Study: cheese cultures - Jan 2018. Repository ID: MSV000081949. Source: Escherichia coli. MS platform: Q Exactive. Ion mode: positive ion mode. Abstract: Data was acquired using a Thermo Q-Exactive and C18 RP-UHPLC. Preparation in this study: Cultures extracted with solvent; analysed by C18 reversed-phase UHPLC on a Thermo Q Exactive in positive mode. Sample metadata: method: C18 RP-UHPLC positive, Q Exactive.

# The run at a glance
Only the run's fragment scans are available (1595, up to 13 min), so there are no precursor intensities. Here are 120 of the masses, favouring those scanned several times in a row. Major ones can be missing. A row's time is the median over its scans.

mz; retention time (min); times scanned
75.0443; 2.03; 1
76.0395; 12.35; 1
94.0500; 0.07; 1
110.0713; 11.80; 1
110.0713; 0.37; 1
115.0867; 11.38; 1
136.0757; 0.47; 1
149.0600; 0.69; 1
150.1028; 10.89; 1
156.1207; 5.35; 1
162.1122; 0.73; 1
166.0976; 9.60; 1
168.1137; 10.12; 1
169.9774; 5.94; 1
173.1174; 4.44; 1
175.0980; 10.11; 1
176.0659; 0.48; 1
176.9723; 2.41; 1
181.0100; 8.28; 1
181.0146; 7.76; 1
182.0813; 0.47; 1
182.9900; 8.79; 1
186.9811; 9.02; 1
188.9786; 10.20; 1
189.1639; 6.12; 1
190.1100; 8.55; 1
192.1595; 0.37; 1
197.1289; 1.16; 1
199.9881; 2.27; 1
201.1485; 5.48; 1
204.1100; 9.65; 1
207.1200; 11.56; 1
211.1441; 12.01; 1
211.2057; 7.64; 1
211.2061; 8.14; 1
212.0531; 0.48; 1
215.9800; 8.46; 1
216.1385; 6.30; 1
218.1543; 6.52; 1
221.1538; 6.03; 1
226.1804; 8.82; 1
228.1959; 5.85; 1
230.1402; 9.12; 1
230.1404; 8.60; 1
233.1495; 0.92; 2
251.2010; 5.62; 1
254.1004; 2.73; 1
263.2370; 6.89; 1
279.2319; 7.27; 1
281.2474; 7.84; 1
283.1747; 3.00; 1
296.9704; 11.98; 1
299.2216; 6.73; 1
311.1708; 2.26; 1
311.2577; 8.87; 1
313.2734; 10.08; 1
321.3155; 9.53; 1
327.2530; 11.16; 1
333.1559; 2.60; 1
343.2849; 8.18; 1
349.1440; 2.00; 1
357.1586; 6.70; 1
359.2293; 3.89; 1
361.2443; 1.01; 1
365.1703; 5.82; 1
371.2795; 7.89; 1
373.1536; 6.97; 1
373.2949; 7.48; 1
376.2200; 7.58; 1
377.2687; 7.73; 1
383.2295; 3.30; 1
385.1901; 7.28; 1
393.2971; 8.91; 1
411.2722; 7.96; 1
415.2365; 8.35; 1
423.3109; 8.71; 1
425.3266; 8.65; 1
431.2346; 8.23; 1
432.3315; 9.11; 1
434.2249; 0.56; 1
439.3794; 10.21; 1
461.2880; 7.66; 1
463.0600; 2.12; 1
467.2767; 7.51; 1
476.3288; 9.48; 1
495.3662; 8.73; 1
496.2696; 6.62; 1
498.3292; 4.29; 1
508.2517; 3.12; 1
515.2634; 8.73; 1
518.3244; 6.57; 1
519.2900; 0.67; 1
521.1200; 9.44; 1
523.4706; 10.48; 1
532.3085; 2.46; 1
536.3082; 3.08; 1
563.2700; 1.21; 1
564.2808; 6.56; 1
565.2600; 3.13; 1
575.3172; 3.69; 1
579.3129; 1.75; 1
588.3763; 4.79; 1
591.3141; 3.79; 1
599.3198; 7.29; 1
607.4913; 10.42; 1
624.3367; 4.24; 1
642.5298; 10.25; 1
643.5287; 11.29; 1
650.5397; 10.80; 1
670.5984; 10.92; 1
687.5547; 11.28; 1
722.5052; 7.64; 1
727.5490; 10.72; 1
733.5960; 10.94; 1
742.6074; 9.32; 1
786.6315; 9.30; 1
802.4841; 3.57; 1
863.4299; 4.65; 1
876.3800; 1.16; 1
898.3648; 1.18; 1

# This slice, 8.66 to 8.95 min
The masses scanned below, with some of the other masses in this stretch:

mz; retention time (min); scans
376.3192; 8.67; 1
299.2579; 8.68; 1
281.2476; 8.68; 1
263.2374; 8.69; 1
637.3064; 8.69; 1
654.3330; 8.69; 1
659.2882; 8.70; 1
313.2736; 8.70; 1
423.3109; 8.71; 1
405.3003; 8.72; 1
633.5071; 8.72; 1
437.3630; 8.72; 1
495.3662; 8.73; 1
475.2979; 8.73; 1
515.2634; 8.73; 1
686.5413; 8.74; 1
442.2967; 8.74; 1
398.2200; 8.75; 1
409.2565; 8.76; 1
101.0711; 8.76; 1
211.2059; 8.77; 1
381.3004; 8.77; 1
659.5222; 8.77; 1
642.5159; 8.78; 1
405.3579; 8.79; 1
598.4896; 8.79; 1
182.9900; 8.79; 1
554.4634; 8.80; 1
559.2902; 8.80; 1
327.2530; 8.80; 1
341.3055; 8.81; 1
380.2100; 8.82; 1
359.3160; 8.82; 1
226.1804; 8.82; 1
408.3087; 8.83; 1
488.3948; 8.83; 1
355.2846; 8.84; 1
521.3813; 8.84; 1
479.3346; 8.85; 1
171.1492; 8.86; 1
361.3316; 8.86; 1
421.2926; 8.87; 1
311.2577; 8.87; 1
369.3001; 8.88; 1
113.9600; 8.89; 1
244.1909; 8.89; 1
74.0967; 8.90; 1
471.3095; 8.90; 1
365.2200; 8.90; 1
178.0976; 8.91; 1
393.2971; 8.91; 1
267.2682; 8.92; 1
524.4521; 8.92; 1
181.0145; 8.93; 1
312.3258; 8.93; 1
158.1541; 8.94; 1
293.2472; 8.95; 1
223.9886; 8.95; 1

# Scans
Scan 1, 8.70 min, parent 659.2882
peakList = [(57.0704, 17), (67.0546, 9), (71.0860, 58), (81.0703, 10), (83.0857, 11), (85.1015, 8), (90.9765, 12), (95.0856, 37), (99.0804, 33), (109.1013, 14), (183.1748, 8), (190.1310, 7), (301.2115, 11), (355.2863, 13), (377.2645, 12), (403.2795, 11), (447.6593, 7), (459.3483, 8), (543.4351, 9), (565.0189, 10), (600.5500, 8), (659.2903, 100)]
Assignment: Best ion formula, uncertain: C33H50NaO8P2+. Another ion of the same compound would help confirm this. Estimated probability 0.76.
Fragment ions: 659.2903 C33H50NaO8P2+ (precursor) | 459.3483 C29H47O4+ | 183.1748 C12H23O+ | 109.1013 C8H13+ | 99.0804 C6H11O+ | 95.0856 C7H11+ | 85.1015 C6H13+ | 83.0857 C6H11+ | 81.0703 C6H9+ | 71.0860 C5H11+ | 67.0546 C5H7+ | 57.0704 C4H9+

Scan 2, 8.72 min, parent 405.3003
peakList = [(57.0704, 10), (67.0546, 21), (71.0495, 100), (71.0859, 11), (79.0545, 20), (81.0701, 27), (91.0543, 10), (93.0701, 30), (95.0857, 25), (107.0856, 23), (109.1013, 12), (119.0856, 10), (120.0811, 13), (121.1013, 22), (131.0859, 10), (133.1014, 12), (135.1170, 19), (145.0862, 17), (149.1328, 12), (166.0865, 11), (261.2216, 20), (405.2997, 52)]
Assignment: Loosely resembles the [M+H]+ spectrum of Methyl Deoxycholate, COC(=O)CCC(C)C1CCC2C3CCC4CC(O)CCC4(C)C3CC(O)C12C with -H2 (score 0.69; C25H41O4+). Ranked ion formulas (unconfirmed): C25H41O4+ 0.88. If C25H41O4+: peaks explained: 261.2216 C18H29O+, 149.1328 C11H17+, 145.0862 C7H13O3+, 135.1170 C10H15+, 133.1014 C10H13+, 131.0859 C10H11+, 121.1013 C9H13+, 119.0856 C9H11+, 109.1013 C8H13+, 107.0856 C8H11+, 95.0857 C7H11+, 93.0701 C7H9+, 91.0543 C7H7+, 81.0701 C6H9+, 79.0545 C6H7+, 71.0859 C5H11+, 71.0495 C4H7O+, 67.0546 C5H7+, 57.0704 C4H9+.

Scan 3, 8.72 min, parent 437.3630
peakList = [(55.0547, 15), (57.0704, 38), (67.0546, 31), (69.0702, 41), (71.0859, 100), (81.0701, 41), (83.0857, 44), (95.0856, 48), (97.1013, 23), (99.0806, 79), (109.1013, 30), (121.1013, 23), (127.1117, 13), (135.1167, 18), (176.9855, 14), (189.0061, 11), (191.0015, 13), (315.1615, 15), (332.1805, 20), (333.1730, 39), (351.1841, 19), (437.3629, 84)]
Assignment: Best ion formula, uncertain: C27H49O4+.
Fragment ions: 437.3629 C27H49O4+ (precursor) | 135.1167 C10H15+ | 127.1117 C8H15O+ | 121.1013 C9H13+ | 109.1013 C8H13+ | 99.0806 C6H11O+ | 97.1013 C7H13+ | 95.0856 C7H11+ | 83.0857 C6H11+ | 81.0701 C6H9+ | 71.0859 C5H11+ | 69.0702 C5H9+ | 67.0546 C5H7+ | 57.0704 C4H9+ | 55.0547 C4H7+

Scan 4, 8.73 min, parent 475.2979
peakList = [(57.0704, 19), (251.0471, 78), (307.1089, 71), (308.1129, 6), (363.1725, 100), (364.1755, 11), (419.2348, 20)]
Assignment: Likely formula C28H43O4P ([M+H]+, ion C28H44O4P+). Estimated probability 0.90.
Fragment ions: 419.2348 C24H36O4P+ loss of C4H8 | 363.1725 C20H28O4P+ | 307.1089 C16H20O4P+ | 251.0471 C12H12O4P+ | 57.0704 C4H9+

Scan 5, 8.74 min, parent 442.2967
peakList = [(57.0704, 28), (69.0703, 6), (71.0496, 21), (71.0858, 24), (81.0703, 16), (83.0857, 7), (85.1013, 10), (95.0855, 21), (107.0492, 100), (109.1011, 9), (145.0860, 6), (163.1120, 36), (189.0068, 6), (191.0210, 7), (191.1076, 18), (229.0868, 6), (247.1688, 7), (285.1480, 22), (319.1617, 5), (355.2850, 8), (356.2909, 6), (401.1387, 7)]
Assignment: Likely formula C27H36O4 ([M+NH4]+, ion C27H40NO4+). Estimated probability 0.87.
Fragment ions: 285.1480 C18H21O3+ | 247.1688 C16H23O2+ | 229.0868 C14H13O3+ | 191.1076 C12H15O2+ | 163.1120 C11H15O+ | 145.0860 C7H13O3+ | 109.1011 C8H13+ | 107.0492 C7H7O+ | 95.0855 C7H11+ | 85.1013 C6H13+ | 83.0857 C6H11+ | 81.0703 C6H9+ | 71.0858 C5H11+ | 71.0496 C4H7O+ | 69.0703 C5H9+ | 57.0704 C4H9+

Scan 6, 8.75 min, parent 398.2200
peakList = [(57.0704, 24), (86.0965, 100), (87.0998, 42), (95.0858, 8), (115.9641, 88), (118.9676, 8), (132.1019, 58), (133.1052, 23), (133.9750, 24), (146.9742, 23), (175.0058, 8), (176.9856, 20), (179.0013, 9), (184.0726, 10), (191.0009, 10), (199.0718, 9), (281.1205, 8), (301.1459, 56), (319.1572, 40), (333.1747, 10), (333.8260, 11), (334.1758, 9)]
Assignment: Small ions: 132.1019 C6H14NO2+, 95.0858 C7H11+, 86.0965 C5H12N+, 57.0704 C4H9+.

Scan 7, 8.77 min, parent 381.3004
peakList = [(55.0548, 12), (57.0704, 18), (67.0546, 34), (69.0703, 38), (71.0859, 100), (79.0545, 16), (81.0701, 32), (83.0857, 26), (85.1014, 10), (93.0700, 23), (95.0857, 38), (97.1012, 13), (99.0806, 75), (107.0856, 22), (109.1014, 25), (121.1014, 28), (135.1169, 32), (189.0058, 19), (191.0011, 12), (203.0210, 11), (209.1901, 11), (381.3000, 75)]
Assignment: Likely formula C23H42O5 ([M+H-H2O]+, ion C23H41O4+). Estimated probability 0.79.
Fragment ions: 381.3000 C23H41O4+ (precursor) | 209.1901 C14H25O+ | 135.1169 C10H15+ | 121.1014 C9H13+ | 109.1014 C8H13+ | 107.0856 C8H11+ | 99.0806 C6H11O+ | 97.1012 C7H13+ | 95.0857 C7H11+ | 93.0700 C7H9+ | 85.1014 C6H13+ | 83.0857 C6H11+ | 81.0701 C6H9+ | 79.0545 C6H7+ | 71.0859 C5H11+ | 69.0703 C5H9+ | 67.0546 C5H7+ | 57.0704 C4H9+ | 55.0548 C4H7+

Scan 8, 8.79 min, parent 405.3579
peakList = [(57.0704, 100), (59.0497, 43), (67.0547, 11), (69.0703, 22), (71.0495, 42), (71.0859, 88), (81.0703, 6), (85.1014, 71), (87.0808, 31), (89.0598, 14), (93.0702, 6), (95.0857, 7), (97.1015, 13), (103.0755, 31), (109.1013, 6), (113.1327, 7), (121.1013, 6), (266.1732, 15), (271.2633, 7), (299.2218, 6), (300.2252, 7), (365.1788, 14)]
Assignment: Likely formula C23H48O5 ([M+H]+, ion C23H49O5+). Estimated probability 0.77.
Fragment ions: 271.2633 C17H35O2+ | 121.1013 C9H13+ | 113.1327 C8H17+ | 109.1013 C8H13+ | 103.0755 C5H11O2+ | 97.1015 C7H13+ | 95.0857 C7H11+ | 93.0702 C7H9+ | 87.0808 C5H11O+ | 85.1014 C6H13+ | 81.0703 C6H9+ | 71.0859 C5H11+ | 71.0495 C4H7O+ | 69.0703 C5H9+ | 67.0547 C5H7+ | 59.0497 C3H7O+ | 57.0704 C4H9+

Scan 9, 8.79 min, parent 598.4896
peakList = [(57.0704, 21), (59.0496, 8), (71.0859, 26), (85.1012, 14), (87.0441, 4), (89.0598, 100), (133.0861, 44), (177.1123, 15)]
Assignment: [M+NH4]+ of C31H64O9; a weak lead is CCCCCCCCCCCCCCCOCCOCCOCCOCCOCCOCCOCCOCCO or something close to it. Estimated probability 0.64.
Fragment ions: 87.0441 C4H7O2+ | 85.1012 C6H13+ | 71.0859 C5H11+ | 59.0496 C3H7O+ | 57.0704 C4H9+

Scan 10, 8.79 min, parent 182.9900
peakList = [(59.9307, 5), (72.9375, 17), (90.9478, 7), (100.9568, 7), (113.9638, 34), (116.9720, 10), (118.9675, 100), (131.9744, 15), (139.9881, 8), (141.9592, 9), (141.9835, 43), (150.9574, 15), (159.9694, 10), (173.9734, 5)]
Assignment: Reads as inorganic or metal-containing ion. Estimated probability 0.80.

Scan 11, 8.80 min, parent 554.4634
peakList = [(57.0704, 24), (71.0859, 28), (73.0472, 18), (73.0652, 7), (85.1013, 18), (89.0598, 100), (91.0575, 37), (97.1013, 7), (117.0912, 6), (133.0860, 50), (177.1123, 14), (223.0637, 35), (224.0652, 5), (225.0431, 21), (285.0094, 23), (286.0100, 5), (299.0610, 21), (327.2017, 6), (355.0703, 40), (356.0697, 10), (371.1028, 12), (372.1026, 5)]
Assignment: Likely formula C29H60O8 ([M+NH4]+, ion C29H64NO8+). Estimated probability 0.90. Likely class: Organooxygen compounds.
Chance of each structure for C29H60O8 [M+NH4]+: 0.44 CCCCCCCCCCCCCCCOCCOCCOCCOCCOCCOCCOCCO | 0.56 none of these
Fragment ions: 327.2017 C14H31O8+ | 117.0912 C6H13O2+ | 97.1013 C7H13+ | 85.1013 C6H13+ | 73.0652 C4H9O+ | 71.0859 C5H11+ | 57.0704 C4H9+

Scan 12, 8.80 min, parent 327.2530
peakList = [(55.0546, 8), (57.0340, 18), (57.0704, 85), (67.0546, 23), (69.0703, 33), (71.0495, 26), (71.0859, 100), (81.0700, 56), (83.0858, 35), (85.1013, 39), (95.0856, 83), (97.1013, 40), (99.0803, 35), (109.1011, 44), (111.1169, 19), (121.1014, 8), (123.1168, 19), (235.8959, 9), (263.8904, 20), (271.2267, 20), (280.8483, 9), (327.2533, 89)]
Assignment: Best ion formula, uncertain: C19H35O4+.
Fragment ions: 327.2533 C19H35O4+ (precursor) | 271.2267 C16H31O3+ loss of C3H4O | 123.1168 C9H15+ | 121.1014 C9H13+ | 111.1169 C8H15+ | 109.1011 C8H13+ | 99.0803 C6H11O+ | 97.1013 C7H13+ | 95.0856 C7H11+ | 85.1013 C6H13+ | 83.0858 C6H11+ | 81.0700 C6H9+ | 71.0859 C5H11+ | 71.0495 C4H7O+ | 69.0703 C5H9+ | 67.0546 C5H7+ | 57.0704 C4H9+ | 57.0340 C3H5O+ | 55.0546 C4H7+

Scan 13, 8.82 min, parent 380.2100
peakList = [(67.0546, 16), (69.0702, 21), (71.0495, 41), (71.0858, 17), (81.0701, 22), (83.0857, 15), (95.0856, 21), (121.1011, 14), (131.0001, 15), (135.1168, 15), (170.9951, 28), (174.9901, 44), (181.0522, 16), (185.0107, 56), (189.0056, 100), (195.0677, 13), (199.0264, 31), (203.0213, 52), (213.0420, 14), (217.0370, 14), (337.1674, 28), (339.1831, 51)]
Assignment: Reads as metal adduct ion. A better scan would help confirm this. Estimated probability 0.85.

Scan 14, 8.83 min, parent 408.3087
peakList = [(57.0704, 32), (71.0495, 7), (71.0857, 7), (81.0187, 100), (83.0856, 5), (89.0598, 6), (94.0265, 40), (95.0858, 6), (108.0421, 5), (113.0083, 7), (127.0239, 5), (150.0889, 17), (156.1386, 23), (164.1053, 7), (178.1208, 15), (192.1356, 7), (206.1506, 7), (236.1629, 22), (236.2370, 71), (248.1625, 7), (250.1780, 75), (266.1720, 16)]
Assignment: Best ion formula, uncertain: C22H43NNaO4+. Estimated probability 0.57.
Fragment ions: 266.1720 C13H25NNaO3+ | 250.1780 C13H25NNaO2+ | 248.1625 C13H23NNaO2+ | 236.2370 C16H30N+ | 236.1629 C12H23NNaO2+ | 192.1356 C10H19NNaO+ | 178.1208 C9H17NNaO+ | 164.1053 C8H15NNaO+ | 156.1386 C9H18NO+ | 150.0889 C7H13NNaO+ | 108.0421 C4H7NNaO+ | 95.0858 C7H11+ | 94.0265 C3H5NNaO+ | 83.0856 C6H11+ | 71.0857 C5H11+ | 71.0495 C4H7O+ | 57.0704 C4H9+

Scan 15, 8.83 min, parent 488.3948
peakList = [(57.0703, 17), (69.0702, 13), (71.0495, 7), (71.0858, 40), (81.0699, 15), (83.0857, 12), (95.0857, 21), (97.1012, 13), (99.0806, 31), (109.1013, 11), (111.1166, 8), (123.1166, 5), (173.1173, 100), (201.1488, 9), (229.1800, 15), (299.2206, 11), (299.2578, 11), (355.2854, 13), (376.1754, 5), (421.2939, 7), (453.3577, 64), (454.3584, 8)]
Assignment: Best ion formula, uncertain: C27H54NO6+.
Fragment ions: 453.3577 C27H49O5+ loss of H2O + NH3 | 355.2854 C21H39O4+ | 299.2578 C18H35O3+ | 299.2206 C17H31O4+ | 229.1800 C13H25O3+ | 201.1488 C11H21O3+ | 173.1173 C9H17O3+ | 123.1166 C9H15+ | 111.1166 C8H15+ | 109.1013 C8H13+ | 99.0806 C6H11O+ | 97.1012 C7H13+ | 95.0857 C7H11+ | 83.0857 C6H11+ | 81.0699 C6H9+ | 71.0858 C5H11+ | 71.0495 C4H7O+ | 69.0702 C5H9+ | 57.0703 C4H9+

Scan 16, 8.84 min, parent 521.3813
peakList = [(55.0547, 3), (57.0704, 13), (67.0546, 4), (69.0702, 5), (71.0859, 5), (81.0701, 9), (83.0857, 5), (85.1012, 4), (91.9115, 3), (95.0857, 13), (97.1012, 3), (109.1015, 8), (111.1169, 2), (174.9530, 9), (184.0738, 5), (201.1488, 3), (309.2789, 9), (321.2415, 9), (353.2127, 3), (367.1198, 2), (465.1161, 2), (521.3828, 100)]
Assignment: Ranked ion formulas (unconfirmed): C29H54NaO6+ 0.09. Small ions: 111.1169 C8H15+, 109.1015 C8H13+, 97.1012 C7H13+, 95.0857 C7H11+, 85.1012 C6H13+, 83.0857 C6H11+, 81.0701 C6H9+, 71.0859 C5H11+, 69.0702 C5H9+, 67.0546 C5H7+, 57.0704 C4H9+, 55.0547 C4H7+.

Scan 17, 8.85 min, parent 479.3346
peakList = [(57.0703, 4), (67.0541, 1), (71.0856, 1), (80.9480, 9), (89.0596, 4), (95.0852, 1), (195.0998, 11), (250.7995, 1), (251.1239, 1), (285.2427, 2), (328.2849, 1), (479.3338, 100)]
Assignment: Likely formula C26H48O6 ([M+Na]+, ion C26H48NaO6+). Estimated probability 0.99. Likely class: Glycerolipids.
Fragment ions: 479.3338 C26H48NaO6+ (precursor) | 285.2427 C17H33O3+ | 195.0998 C9H16NaO3+ | 95.0852 C7H11+ | 71.0856 C5H11+ | 67.0541 C5H7+ | 57.0703 C4H9+

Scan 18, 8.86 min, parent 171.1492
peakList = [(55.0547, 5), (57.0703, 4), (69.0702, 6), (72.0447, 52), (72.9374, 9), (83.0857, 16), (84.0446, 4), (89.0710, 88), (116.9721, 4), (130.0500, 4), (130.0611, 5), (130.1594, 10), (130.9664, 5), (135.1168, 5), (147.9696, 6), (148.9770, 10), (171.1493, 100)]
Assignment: Tentatively 3-Cyclohexyl-1,1-dimethylurea, CN(C)C(=O)NC1CCCCC1 (C9H18N2O, [M+H]+). Estimated probability 0.57.
Chance of each structure for C9H18N2O [M+H]+: 0.57 3-Cyclohexyl-1,1-dimethylurea, CN(C)C(=O)NC1CCCCC1 | 0.43 none of these
Fragment ions: 171.1493 C9H19N2O+ (precursor) | 89.0710 C3H9N2O+ loss of C6H10 | 84.0446 C4H6NO+ loss of C5H13N | 83.0857 C6H11+ loss of C3H8N2O | 72.0447 C3H6NO+ loss of C6H13N | 69.0702 C5H9+ | 57.0703 C4H9+ | 55.0547 C4H7+

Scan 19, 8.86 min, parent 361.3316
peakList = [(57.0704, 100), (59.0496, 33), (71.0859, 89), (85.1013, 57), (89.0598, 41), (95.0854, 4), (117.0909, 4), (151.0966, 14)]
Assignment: [M+H]+ of C21H44O4; a weak lead is 1-[1-(1-dodecoxypropan-2-yloxy)propan-2-yloxy]propan-2-ol, CCCCCCCCCCCCOCC(C)OCC(C)OCC(C)O or something close to it. Estimated probability 0.51.
Fragment ions: 151.0966 C6H15O4+ | 117.0909 C6H13O2+ | 95.0854 C7H11+ | 85.1013 C6H13+ | 71.0859 C5H11+ | 59.0496 C3H7O+ | 57.0704 C4H9+

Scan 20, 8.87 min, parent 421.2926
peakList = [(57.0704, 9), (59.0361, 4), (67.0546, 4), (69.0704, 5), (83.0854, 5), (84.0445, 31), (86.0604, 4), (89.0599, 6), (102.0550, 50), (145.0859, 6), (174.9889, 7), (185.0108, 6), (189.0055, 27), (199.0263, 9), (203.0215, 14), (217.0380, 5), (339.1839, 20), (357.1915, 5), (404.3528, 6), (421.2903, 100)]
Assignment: Small ions: 145.0859 C7H13O3+, 102.0550 C4H8NO2+, 89.0599 C4H9O2+, 86.0604 C4H8NO+, 84.0445 C4H6NO+, 83.0854 C6H11+, 69.0704 C5H9+, 67.0546 C5H7+, 57.0704 C4H9+. Often a marker: 84.0445 (glutamate or glutamine fragment); isomers are possible.

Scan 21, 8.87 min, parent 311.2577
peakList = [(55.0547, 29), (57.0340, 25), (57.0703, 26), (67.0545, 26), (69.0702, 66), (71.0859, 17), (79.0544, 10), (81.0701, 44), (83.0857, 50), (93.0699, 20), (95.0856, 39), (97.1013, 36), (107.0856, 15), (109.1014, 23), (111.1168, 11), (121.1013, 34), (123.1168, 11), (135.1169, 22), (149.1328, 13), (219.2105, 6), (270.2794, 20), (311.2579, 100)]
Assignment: Likely formula C19H36O4 ([M+H-H2O]+, ion C19H35O3+). Estimated probability 0.89.
Fragment ions: 311.2579 C19H35O3+ (precursor) | 219.2105 C16H27+ loss of C3H8O3 | 149.1328 C11H17+ | 135.1169 C10H15+ | 123.1168 C9H15+ | 121.1013 C9H13+ | 111.1168 C8H15+ | 109.1014 C8H13+ | 107.0856 C8H11+ | 97.1013 C7H13+ | 95.0856 C7H11+ | 93.0699 C7H9+ | 83.0857 C6H11+ | 81.0701 C6H9+ | 79.0544 C6H7+ | 71.0859 C5H11+ | 69.0702 C5H9+ | 67.0545 C5H7+ | 57.0703 C4H9+ | 57.0340 C3H5O+ | 55.0547 C4H7+

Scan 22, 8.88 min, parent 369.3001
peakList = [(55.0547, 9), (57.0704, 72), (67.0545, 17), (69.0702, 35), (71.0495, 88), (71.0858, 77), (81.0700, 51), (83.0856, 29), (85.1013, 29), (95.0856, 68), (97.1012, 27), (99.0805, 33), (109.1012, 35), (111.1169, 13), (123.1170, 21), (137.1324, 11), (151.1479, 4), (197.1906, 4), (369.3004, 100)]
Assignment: Best ion formula, uncertain: C22H41O4+.
Fragment ions: 369.3004 C22H41O4+ (precursor) | 197.1906 C13H25O+ | 151.1479 C11H19+ | 137.1324 C10H17+ | 123.1170 C9H15+ | 111.1169 C8H15+ | 109.1012 C8H13+ | 99.0805 C6H11O+ | 97.1012 C7H13+ | 95.0856 C7H11+ | 85.1013 C6H13+ | 83.0856 C6H11+ | 81.0700 C6H9+ | 71.0858 C5H11+ | 71.0495 C4H7O+ | 69.0702 C5H9+ | 67.0545 C5H7+ | 57.0704 C4H9+ | 55.0547 C4H7+

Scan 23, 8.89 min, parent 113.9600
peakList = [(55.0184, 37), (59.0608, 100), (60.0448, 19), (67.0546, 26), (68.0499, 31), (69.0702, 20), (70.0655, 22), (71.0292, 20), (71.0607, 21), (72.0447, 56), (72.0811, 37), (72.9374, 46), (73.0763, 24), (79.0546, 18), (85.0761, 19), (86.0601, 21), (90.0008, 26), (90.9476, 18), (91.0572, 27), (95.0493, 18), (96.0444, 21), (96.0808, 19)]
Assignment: No confident match or formula.

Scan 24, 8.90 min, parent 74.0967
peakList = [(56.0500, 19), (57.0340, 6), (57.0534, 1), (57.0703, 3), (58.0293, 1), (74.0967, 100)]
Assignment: Best ion formula, uncertain: C4H12N+.

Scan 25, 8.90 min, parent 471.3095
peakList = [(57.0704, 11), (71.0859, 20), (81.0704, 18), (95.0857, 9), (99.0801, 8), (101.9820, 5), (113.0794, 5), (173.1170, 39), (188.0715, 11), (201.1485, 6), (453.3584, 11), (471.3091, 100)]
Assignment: Small ions: 95.0857 C7H11+, 81.0704 C6H9+, 71.0859 C5H11+, 57.0704 C4H9+.

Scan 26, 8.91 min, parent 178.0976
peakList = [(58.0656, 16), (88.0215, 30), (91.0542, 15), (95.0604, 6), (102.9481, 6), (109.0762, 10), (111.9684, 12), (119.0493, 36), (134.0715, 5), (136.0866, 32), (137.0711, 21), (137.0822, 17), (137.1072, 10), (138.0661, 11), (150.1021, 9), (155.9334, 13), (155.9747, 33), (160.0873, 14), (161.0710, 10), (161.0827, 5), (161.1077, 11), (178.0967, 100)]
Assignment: Best ion formula, uncertain: C9H12N3O+. A better scan would help confirm this. Estimated probability 0.79.
Fragment ions: 178.0967 C9H12N3O+ (precursor) | 161.0710 C9H9N2O+ loss of NH3 | 160.0873 C9H10N3+ loss of H2O | 150.1021 C8H12N3+ loss of CO | 138.0661 C6H8N3O+ loss of C3H4 | 137.0711 C7H9N2O+ loss of C2H3N | 136.0866 C7H10N3+ loss of C2H2O | 134.0715 C7H8N3+ loss of C2H4O | 119.0493 C8H7O+ loss of CH5N3 | 109.0762 C6H9N2+ loss of C3H3NO | 95.0604 C5H7N2+ loss of C4H5NO | 91.0542 C7H7+ loss of C2H5N3O | 58.0656 C3H8N+

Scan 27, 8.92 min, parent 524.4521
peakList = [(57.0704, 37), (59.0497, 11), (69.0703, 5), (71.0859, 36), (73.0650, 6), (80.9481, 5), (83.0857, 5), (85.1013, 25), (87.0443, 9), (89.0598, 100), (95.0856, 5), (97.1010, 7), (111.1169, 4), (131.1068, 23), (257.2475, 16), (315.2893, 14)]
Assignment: Likely formula C28H58O7 ([M+NH4]+, ion C28H62NO7+). Estimated probability 0.98.
Chance of each structure for C28H58O7 [M+NH4]+: 0.16 CCCCCCCCCCCCOCC(C)OCC(C)OCC(C)OCC(C)OCCOCCO | 0.84 none of these
Fragment ions: 257.2475 C16H33O2+ | 131.1068 C7H15O2+ | 111.1169 C8H15+ | 97.1010 C7H13+ | 95.0856 C7H11+ | 87.0443 C4H7O2+ | 85.1013 C6H13+ | 83.0857 C6H11+ | 73.0650 C4H9O+ | 71.0859 C5H11+ | 69.0703 C5H9+ | 59.0497 C3H7O+ | 57.0704 C4H9+

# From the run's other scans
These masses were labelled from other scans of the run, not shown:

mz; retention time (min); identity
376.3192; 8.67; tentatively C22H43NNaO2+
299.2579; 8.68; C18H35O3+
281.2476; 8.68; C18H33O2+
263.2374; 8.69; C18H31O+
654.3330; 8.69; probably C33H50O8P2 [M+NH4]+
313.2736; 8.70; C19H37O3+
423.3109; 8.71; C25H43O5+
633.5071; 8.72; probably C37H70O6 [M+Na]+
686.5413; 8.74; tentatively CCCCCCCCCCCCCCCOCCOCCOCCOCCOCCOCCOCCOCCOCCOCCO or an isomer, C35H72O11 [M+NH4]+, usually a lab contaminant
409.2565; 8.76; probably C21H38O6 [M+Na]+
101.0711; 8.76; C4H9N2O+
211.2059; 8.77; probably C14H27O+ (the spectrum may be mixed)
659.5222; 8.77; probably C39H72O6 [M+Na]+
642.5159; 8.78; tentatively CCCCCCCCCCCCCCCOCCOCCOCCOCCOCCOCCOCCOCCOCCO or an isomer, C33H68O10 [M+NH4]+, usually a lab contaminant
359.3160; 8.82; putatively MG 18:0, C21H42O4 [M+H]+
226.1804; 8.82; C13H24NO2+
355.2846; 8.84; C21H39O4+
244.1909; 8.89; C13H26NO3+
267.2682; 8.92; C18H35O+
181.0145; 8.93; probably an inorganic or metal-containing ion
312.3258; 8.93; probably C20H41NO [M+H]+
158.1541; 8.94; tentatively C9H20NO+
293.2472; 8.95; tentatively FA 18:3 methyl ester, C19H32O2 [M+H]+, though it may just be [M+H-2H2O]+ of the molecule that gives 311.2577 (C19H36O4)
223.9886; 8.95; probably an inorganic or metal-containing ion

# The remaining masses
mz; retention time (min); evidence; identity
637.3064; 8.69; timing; probably [M+H]+ of the molecule that gives 654.3330 (C33H50O8P2)
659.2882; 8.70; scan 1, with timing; probably [M+Na]+ of the molecule that gives 654.3330 (C33H50O8P2)
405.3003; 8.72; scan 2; not assigned
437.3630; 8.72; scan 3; tentatively C27H49O4+
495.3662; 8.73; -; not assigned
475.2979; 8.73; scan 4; probably C28H43O4P [M+H]+
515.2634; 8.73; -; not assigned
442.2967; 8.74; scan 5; probably C27H36O4 [M+NH4]+
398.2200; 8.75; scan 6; not assigned
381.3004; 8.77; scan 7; probably C23H42O5 [M+H-H2O]+
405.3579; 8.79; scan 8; probably C23H48O5 [M+H]+
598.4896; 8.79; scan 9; tentatively CCCCCCCCCCCCCCCOCCOCCOCCOCCOCCOCCOCCOCCO or an isomer, C31H64O9 [M+NH4]+, usually a lab contaminant
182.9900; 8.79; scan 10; probably an inorganic or metal-containing ion
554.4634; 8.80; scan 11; probably C29H60O8 [M+NH4]+
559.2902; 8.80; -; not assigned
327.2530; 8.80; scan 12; tentatively C19H35O4+
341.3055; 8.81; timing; probably [M+H-H2O]+ of the molecule that gives 359.3160 (putatively MG 18:0)
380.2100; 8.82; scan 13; probably a metal adduct ion
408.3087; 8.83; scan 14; tentatively C22H43NNaO4+
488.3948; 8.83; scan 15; tentatively C27H54NO6+
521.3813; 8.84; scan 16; not assigned
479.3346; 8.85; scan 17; probably C26H48O6 [M+Na]+
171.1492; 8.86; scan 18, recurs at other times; tentatively 3-Cyclohexyl-1,1-dimethylurea, C9H18N2O [M+H]+ (perhaps background, or a peak's tail)
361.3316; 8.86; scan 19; tentatively 1-[1-(1-dodecoxypropan-2-yloxy)propan-2-yloxy]propan-2-ol or an isomer, C21H44O4 [M+H]+, usually a lab contaminant
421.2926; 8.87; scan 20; not assigned
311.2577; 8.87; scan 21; probably C19H36O4 [M+H-H2O]+
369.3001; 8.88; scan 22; tentatively C22H41O4+
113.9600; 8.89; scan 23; not assigned
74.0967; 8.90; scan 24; tentatively C4H12N+
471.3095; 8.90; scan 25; not assigned
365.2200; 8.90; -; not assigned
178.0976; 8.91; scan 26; tentatively C9H12N3O+
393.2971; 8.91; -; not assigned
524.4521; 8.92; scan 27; probably C28H58O7 [M+NH4]+

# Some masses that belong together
- At 8.69 min, 3 masses probably come from one molecule, C33H50O8P2: 654.3330 [M+NH4]+, 637.3064 [M+H]+ and 659.2882 [M+Na]+.
- At 8.82 min, 2 masses probably come from one molecule, putatively MG 18:0 (C21H42O4): 359.3160 [M+H]+ and 341.3055 [M+H-H2O]+.